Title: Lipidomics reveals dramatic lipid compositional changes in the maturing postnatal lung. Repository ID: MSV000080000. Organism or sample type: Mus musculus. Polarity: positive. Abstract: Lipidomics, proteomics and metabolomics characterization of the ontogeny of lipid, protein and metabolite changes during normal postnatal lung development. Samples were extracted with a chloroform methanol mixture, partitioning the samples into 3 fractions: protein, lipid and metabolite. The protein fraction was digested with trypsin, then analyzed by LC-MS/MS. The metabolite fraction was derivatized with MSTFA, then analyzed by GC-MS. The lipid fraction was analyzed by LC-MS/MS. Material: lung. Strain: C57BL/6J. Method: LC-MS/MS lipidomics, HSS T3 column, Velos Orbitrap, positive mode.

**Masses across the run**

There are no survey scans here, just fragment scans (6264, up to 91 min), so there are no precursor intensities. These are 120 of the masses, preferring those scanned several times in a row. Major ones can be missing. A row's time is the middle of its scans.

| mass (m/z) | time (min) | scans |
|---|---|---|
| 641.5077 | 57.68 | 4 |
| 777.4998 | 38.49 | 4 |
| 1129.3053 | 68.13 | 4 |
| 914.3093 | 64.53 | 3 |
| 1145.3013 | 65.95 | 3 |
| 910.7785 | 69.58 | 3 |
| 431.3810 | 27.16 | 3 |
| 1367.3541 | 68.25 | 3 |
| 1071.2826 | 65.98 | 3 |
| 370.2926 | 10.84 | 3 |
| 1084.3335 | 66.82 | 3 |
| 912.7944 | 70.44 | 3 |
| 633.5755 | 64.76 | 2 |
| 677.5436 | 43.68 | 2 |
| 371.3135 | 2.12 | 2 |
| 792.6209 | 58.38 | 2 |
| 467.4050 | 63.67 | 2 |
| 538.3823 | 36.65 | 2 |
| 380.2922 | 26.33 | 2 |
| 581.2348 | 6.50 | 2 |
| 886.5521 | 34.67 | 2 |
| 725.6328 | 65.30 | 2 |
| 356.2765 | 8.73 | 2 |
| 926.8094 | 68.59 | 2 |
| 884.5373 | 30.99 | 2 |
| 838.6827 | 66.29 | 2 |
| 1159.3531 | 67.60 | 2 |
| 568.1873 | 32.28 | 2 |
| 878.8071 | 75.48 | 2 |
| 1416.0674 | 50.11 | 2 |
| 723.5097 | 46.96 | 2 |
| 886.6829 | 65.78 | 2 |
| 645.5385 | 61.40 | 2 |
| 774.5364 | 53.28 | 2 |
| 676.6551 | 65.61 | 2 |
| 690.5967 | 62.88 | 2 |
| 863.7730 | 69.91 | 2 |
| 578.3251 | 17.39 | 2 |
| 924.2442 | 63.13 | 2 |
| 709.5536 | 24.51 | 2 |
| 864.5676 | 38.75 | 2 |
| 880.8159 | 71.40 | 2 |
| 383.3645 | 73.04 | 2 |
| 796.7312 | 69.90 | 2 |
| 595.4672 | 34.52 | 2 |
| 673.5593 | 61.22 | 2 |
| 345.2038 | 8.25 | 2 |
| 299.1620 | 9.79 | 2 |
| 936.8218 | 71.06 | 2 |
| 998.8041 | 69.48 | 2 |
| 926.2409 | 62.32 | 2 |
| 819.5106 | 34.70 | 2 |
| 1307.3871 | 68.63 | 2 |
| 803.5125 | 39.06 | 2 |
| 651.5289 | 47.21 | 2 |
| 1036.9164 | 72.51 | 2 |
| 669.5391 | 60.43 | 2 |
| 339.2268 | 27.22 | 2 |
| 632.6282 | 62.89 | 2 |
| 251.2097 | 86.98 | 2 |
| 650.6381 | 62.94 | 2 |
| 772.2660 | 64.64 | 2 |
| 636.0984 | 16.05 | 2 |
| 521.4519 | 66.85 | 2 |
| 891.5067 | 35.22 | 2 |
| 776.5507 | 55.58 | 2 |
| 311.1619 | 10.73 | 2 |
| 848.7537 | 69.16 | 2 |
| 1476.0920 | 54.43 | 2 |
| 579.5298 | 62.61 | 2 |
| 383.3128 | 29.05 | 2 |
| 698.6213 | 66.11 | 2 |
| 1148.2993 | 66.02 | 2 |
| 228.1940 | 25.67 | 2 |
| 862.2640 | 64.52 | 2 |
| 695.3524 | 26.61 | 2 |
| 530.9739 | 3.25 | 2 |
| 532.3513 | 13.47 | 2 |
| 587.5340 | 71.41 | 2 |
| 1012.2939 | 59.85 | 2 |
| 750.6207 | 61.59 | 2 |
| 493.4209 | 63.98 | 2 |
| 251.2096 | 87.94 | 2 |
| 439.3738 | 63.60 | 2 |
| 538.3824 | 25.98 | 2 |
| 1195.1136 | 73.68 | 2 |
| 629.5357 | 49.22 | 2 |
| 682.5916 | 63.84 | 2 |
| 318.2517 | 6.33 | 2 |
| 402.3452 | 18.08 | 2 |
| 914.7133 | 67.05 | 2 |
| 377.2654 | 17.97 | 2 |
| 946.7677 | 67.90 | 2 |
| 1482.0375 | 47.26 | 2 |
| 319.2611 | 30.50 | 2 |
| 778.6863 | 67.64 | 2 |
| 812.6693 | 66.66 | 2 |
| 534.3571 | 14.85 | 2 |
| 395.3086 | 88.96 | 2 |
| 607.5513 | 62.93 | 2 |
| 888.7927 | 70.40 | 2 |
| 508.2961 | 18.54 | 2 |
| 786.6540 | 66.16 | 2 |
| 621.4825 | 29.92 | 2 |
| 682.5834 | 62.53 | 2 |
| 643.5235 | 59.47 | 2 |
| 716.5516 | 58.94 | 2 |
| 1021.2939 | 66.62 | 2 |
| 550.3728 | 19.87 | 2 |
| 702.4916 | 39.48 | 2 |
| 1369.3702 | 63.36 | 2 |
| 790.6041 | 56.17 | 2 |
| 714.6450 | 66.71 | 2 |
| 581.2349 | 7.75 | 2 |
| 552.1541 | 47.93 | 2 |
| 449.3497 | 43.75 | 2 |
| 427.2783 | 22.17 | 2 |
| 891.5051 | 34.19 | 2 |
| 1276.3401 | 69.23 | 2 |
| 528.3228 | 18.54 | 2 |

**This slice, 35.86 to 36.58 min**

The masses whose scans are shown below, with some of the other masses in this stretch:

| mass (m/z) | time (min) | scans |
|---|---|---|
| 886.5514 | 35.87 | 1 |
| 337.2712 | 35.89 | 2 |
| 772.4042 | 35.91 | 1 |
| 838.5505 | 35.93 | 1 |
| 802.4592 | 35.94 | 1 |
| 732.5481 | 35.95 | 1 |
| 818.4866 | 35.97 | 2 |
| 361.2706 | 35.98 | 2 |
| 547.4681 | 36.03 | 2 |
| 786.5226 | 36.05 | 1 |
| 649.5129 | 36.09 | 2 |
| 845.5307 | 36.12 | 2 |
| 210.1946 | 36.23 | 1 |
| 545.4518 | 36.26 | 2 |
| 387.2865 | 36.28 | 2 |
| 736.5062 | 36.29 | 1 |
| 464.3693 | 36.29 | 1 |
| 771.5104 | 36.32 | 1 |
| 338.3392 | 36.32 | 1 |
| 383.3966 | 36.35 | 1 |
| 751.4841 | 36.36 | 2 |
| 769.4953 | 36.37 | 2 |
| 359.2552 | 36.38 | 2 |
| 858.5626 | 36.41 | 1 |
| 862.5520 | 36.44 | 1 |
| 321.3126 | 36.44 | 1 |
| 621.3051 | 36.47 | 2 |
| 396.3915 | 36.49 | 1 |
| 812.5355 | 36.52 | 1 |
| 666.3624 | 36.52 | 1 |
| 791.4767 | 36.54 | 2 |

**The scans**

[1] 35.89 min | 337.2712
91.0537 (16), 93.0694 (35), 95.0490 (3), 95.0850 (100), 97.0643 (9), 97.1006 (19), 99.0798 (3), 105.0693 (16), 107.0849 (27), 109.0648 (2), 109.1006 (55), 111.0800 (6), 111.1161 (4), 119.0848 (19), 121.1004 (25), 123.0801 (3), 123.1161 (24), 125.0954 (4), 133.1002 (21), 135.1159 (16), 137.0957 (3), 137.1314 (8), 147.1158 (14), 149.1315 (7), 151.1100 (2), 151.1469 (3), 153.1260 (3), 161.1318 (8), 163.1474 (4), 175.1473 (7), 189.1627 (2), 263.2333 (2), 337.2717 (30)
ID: A weak lead: MG 18:2, C21H38O4, [M+H-H2O]+.
Peak formulas, by exact mass: 337.2717: precursor; 175.1473: C13H19+; 163.1474: C12H19+; 161.1318: C12H17+; 149.1315: C11H17+; 147.1158: C11H15+; 137.1314: C10H17+; 135.1159: C10H15+; 133.1002: C10H13+; 125.0954: C8H13O+; 123.1161: C9H15+; 121.1004: C9H13+; 119.0848: C9H11+; 111.0800: C7H11O+; 109.1006: C8H13+; 107.0849: C8H11+; 105.0693: C8H9+; 97.1006: C7H13+; 97.0643: C6H9O+; 95.0850: C7H11+; 93.0694: C7H9+; 91.0537: C7H7+

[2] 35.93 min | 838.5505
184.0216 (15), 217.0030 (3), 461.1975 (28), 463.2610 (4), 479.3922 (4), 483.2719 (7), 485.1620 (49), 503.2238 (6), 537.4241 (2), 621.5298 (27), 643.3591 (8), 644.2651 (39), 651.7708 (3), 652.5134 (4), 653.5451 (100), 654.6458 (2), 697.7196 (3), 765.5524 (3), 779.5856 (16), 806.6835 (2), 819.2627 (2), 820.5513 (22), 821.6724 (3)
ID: Lipid: PS 40:5 (C46H80NO10P, [M+H]+).
Peak formulas, by exact mass: 652.5134: C38H70NO7+; 643.3591: C33H56O10P+; 621.5298: C38H71NO5+•

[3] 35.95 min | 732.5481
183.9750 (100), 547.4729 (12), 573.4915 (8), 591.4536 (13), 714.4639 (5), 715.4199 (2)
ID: Ion formula probably C40H79NO8P+.
Peak formulas, by exact mass: 547.4729: C38H61NO+•

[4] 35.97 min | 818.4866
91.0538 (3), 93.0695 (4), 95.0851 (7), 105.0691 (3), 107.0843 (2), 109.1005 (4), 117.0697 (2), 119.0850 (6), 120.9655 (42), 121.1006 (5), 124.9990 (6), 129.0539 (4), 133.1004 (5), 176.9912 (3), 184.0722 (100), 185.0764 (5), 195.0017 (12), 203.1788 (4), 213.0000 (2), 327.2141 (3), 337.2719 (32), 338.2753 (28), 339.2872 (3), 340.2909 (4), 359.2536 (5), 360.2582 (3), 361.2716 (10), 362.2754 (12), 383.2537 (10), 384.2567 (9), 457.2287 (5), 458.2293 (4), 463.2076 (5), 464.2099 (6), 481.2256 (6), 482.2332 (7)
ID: By mass alone: 119.0850 C9H11+, 95.0851 C7H11+.

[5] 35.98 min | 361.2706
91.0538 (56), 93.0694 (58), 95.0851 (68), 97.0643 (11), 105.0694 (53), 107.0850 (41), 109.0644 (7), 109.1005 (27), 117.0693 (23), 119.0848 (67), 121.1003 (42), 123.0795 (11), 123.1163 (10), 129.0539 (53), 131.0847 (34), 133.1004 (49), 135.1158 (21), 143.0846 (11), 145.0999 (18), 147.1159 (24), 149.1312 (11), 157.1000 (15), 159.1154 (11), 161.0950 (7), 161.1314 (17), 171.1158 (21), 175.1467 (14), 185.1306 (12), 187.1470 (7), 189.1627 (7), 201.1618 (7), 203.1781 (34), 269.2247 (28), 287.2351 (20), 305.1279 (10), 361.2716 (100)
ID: Composition C23H37O3+; not identified further.
Peak formulas, by exact mass: 361.2716: precursor; 287.2351: C20H31O+ loss of C3H6O2; 269.2247: C20H29+ loss of C3H8O3; 203.1781: C15H23+; 201.1618: C15H21+; 189.1627: C14H21+; 187.1470: C14H19+; 185.1306: C14H17+; 175.1467: C13H19+; 171.1158: C13H15+; 161.1314: C12H17+; 161.0950: C11H13O+; 159.1154: C12H15+; 157.1000: C12H13+; 149.1312: C11H17+; 147.1159: C11H15+; 145.0999: C11H13+; 143.0846: C11H11+; 135.1158: C10H15+; 133.1004: C10H13+; 131.0847: C10H11+; 129.0539: C6H9O3+; 123.1163: C9H15+; 123.0795: C8H11O+; 121.1003: C9H13+; 119.0848: C9H11+; 117.0693: C9H9+; 109.1005: C8H13+; 109.0644: C7H9O+; 107.0850: C8H11+; 105.0694: C8H9+; 97.0643: C6H9O+; 95.0851: C7H11+; 93.0694: C7H9+; 91.0538: C7H7+

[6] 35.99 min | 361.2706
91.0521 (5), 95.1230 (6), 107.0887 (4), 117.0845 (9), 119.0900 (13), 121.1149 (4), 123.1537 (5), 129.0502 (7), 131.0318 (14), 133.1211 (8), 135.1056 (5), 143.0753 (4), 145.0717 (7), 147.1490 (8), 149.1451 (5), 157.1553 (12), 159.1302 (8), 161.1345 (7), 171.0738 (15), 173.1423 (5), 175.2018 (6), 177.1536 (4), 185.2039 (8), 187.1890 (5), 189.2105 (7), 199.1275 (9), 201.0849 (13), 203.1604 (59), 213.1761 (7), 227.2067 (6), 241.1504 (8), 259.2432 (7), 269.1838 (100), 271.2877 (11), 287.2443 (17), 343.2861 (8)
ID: Ion formula probably C23H37O3+. Much of the strong signal is not assigned to this ion.

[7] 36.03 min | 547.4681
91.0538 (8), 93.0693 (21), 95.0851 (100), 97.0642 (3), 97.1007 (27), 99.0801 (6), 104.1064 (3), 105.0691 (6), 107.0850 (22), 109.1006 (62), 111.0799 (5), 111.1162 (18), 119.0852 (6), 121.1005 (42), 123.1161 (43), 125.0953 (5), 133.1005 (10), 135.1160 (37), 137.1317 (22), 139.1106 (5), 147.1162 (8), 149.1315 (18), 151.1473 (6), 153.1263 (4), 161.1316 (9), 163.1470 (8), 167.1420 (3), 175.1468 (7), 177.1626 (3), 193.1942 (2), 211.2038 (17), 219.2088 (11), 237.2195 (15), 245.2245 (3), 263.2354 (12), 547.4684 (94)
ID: Composition C35H63O4+; not identified further. Class: Glycerolipids.
Peak formulas, by exact mass: 547.4684: precursor; 263.2354: C18H31O+; 237.2195: C16H29O+; 219.2088: C16H27+; 211.2038: C14H27O+; 175.1468: C13H19+; 163.1470: C12H19+; 161.1316: C12H17+; 153.1263: C10H17O+; 151.1473: C11H19+; 149.1315: C11H17+; 147.1162: C11H15+; 139.1106: C9H15O+; 137.1317: C10H17+; 135.1160: C10H15+; 133.1005: C10H13+; 125.0953: C8H13O+; 123.1161: C9H15+; 121.1005: C9H13+; 119.0852: C9H11+; 111.1162: C8H15+; 111.0799: C7H11O+; 109.1006: C8H13+; 107.0850: C8H11+; 105.0691: C8H9+; 99.0801: C6H11O+; 97.1007: C7H13+; 95.0851: C7H11+; 93.0693: C7H9+; 91.0538: C7H7+

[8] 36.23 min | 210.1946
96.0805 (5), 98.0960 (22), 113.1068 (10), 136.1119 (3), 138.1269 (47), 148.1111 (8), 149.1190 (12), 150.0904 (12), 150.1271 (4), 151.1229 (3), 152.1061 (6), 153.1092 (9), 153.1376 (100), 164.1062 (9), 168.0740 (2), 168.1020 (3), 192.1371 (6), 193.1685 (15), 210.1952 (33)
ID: C12H24N3+; most likely C12H23N3 as [M+H]+. No structure assigned.
Peak formulas, by exact mass: 210.1952: precursor; 193.1685: C12H21N2+ loss of NH3; 153.1376: C9H17N2+ loss of C3H7N; 149.1190: C10H15N+•; 138.1269: C9H16N+ loss of C3H8N2; 113.1068: C6H13N2+ loss of C6H11N; 98.0960: C6H12N+; 96.0805: C6H10N+

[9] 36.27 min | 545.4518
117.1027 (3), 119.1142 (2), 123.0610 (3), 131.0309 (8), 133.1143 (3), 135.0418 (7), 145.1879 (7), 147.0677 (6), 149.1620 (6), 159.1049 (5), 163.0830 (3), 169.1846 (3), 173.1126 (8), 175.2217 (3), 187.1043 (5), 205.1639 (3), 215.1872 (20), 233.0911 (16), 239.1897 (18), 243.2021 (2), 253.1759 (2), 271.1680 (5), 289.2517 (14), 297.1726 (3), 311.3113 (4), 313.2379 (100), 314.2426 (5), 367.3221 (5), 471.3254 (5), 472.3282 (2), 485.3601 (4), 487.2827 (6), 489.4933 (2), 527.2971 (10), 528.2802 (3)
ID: Composition C35H61O4+; not identified further. A better scan would help confirm this.

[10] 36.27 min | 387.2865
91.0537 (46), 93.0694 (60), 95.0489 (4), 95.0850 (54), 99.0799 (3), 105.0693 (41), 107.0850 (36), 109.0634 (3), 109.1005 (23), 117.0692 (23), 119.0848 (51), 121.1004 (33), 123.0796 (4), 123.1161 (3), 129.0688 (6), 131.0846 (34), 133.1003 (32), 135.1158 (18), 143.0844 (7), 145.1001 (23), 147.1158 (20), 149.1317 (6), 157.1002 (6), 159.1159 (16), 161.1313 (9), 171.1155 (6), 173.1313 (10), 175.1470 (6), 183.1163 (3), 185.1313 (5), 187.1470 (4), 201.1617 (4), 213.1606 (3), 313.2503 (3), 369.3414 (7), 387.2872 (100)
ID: Composition C25H39O3+; not identified further.
Peak formulas, by exact mass: 387.2872: precursor; 313.2503: C22H33O+ loss of C3H6O2; 201.1617: C15H21+; 187.1470: C14H19+; 185.1313: C14H17+; 183.1163: C14H15+; 175.1470: C13H19+; 173.1313: C13H17+; 171.1155: C13H15+; 161.1313: C12H17+; 159.1159: C12H15+; 157.1002: C12H13+; 149.1317: C11H17+; 147.1158: C11H15+; 145.1001: C11H13+; 143.0844: C11H11+; 135.1158: C10H15+; 133.1003: C10H13+; 131.0846: C10H11+; 129.0688: C10H9+; 123.1161: C9H15+; 123.0796: C8H11O+; 121.1004: C9H13+; 119.0848: C9H11+; 117.0692: C9H9+; 109.1005: C8H13+; 109.0634: C7H9O+; 107.0850: C8H11+; 105.0693: C8H9+; 99.0799: C6H11O+; 95.0850: C7H11+; 95.0489: C6H7O+; 93.0694: C7H9+; 91.0537: C7H7+

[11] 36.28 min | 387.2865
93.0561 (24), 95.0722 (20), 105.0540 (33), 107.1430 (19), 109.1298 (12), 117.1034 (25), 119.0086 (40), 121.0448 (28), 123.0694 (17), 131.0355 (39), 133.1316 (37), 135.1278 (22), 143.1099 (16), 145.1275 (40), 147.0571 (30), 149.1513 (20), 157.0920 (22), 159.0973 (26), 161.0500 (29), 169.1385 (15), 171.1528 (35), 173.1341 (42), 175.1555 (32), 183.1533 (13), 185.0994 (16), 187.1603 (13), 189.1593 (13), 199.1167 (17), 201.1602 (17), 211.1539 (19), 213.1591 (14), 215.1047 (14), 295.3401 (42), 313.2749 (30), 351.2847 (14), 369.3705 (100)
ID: Composition C25H39O3+; not identified further. A better scan would help confirm this. Much of the strong signal is not assigned to this ion.

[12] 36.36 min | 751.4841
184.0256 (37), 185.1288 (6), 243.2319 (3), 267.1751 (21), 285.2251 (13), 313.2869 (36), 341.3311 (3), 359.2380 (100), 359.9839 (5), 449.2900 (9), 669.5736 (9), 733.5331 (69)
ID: Ion formula probably C42H72O9P+. Another ion of the same compound would help confirm this.

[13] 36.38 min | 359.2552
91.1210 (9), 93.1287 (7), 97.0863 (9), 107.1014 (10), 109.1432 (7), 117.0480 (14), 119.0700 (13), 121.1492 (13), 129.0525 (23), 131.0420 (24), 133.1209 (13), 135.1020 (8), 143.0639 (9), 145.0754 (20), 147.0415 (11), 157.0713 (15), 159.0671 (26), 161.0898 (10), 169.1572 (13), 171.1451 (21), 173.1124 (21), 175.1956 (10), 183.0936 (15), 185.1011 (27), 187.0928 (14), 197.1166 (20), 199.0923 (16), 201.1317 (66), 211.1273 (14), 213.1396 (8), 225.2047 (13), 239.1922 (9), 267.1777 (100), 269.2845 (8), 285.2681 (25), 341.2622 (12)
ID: Ion formula probably C23H35O3+. Much of the strong signal is not assigned to this ion.

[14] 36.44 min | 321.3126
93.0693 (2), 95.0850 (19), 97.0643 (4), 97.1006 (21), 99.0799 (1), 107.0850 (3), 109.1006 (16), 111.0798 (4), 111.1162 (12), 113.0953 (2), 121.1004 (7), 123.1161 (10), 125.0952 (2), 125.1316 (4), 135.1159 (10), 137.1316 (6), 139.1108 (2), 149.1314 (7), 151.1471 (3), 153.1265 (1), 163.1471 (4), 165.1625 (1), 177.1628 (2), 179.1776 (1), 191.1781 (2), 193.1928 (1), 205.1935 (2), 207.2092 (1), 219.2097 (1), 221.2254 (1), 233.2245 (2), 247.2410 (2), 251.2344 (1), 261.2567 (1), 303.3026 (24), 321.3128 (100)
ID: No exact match. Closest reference: Lactobacillic acid, CCCCCCC1CC1CCCCCCCCCC(=O)O ([M+H-H2O]+ 279.2682), shifted by +42.0470 (+C3H6). Ion formula C22H41O+.
Peak formulas, by exact mass: 321.3128: precursor; 303.3026: C22H39+ loss of H2O; 261.2567: C19H33+ loss of C3H8O; 251.2344: C17H31O+ loss of C5H10; 247.2410: C18H31+ loss of C4H10O; 233.2245: C17H29+ loss of C5H12O; 221.2254: C16H29+; 219.2097: C16H27+; 207.2092: C15H27+; 205.1935: C15H25+; 191.1781: C14H23+; 179.1776: C13H23+; 177.1628: C13H21+; 165.1625: C12H21+; 163.1471: C12H19+; 153.1265: C10H17O+; 151.1471: C11H19+; 149.1314: C11H17+; 139.1108: C9H15O+; 137.1316: C10H17+; 135.1159: C10H15+; 125.1316: C9H17+; 125.0952: C8H13O+; 123.1161: C9H15+; 121.1004: C9H13+; 113.0953: C7H13O+; 111.1162: C8H15+; 111.0798: C7H11O+; 109.1006: C8H13+; 107.0850: C8H11+; 99.0799: C6H11O+; 97.1006: C7H13+; 97.0643: C6H9O+; 95.0850: C7H11+; 93.0693: C7H9+

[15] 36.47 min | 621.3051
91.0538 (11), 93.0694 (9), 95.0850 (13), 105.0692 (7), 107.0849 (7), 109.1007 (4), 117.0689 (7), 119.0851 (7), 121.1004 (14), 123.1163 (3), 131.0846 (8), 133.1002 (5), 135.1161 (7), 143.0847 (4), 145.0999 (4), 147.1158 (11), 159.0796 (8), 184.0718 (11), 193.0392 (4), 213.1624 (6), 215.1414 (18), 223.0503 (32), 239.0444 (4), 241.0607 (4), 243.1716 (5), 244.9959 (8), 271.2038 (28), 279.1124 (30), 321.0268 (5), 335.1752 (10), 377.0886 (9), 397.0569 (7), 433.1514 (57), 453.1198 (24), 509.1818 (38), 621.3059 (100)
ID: C33H51O7P2+; most likely C33H50O7P2 as [M+H]+. No structure assigned. Class: Benzene and substituted derivatives.
Peak formulas, by exact mass: 621.3059: precursor; 509.1818: C25H35O7P2+; 453.1198: C21H27O7P2+; 433.1514: C19H31O7P2+; 397.0569: C17H19O7P2+; 377.0886: C15H23O7P2+; 335.1752: C19H28O3P+; 321.0268: C11H15O7P2+; 279.1124: C15H20O3P+; 271.2038: C19H27O+; 244.9959: C5H11O7P2+; 241.0607: C11H14O4P+; 239.0444: C11H12O4P+; 223.0503: C11H12O3P+; 215.1414: C15H19O+; 213.1624: C16H21+; 159.0796: C11H11O+; 147.1158: C11H15+; 145.0999: C11H13+; 143.0847: C11H11+; 135.1161: C10H15+; 133.1002: C10H13+; 131.0846: C10H11+; 123.1163: C9H15+; 121.1004: C9H13+; 119.0851: C9H11+; 117.0689: C9H9+; 109.1007: C8H13+; 107.0849: C8H11+; 105.0692: C8H9+; 95.0850: C7H11+; 93.0694: C7H9+; 91.0538: C7H7+

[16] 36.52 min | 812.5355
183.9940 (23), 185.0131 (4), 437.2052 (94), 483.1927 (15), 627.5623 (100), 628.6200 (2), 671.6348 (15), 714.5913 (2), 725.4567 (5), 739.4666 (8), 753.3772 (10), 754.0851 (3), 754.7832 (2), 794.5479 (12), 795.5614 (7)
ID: Ion formula probably C44H79NO10P+.

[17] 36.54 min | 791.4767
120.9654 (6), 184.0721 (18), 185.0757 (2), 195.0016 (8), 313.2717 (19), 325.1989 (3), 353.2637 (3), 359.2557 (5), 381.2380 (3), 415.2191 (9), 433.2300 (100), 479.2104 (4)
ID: C42H73NaO10P+; most likely C42H73O10P as [M+Na]+. No structure assigned. Class: Glycerophospholipids.
Peak formulas, by exact mass: 433.2300: C19H39NaO7P+; 415.2191: C19H37NaO6P+; 359.2557: C23H35O3+; 313.2717: C19H37O3+; 195.0016: C3H9NaO6P+

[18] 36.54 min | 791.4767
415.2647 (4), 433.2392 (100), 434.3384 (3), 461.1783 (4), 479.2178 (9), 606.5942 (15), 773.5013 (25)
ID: Ion formula probably C42H73NaO10P+. A better scan would help confirm this.

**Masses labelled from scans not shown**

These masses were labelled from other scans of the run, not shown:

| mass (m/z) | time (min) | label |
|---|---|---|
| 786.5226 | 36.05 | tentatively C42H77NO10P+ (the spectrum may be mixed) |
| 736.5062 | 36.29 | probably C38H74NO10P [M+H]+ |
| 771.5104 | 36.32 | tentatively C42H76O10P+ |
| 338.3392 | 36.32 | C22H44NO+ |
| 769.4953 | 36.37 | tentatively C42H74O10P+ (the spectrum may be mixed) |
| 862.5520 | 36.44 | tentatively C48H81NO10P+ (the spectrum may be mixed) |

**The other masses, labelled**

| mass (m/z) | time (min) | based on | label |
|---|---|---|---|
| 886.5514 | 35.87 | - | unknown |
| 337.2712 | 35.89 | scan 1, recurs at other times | tentatively MG 18:2, C21H38O4 [M+H-H2O]+ (perhaps background, or a peak's tail) |
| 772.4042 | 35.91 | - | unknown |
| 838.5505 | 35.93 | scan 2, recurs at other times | PS 40:5, C46H80NO10P [M+H]+ (perhaps background, or a peak's tail) |
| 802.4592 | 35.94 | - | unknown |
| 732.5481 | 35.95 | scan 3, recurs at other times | tentatively C40H79NO8P+ (perhaps background, or a peak's tail) |
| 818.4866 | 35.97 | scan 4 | unknown |
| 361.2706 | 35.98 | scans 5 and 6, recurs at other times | C23H37O3+ (perhaps background, or a peak's tail) |
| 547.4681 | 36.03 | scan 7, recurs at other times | C35H63O4+ (perhaps background, or a peak's tail) |
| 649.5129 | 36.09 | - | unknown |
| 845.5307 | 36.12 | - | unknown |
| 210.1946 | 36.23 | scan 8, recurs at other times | probably C12H23N3 [M+H]+ (perhaps background, or a peak's tail) |
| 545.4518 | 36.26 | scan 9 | probably C35H61O4+ |
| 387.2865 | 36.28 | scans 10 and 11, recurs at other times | C25H39O3+ (perhaps background, or a peak's tail) |
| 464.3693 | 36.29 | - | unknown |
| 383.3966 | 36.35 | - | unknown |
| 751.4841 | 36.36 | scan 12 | tentatively C42H72O9P+ |
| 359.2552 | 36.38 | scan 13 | tentatively C23H35O3+ (the spectrum may be mixed) |
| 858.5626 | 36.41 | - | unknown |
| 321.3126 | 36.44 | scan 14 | C22H41O+ |
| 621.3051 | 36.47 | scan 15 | probably C33H50O7P2 [M+H]+ |
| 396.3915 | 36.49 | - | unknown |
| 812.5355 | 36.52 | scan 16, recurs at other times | tentatively C44H79NO10P+ (perhaps background, or a peak's tail) |
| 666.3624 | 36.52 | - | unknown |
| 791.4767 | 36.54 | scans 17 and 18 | probably C42H73O10P [M+Na]+ |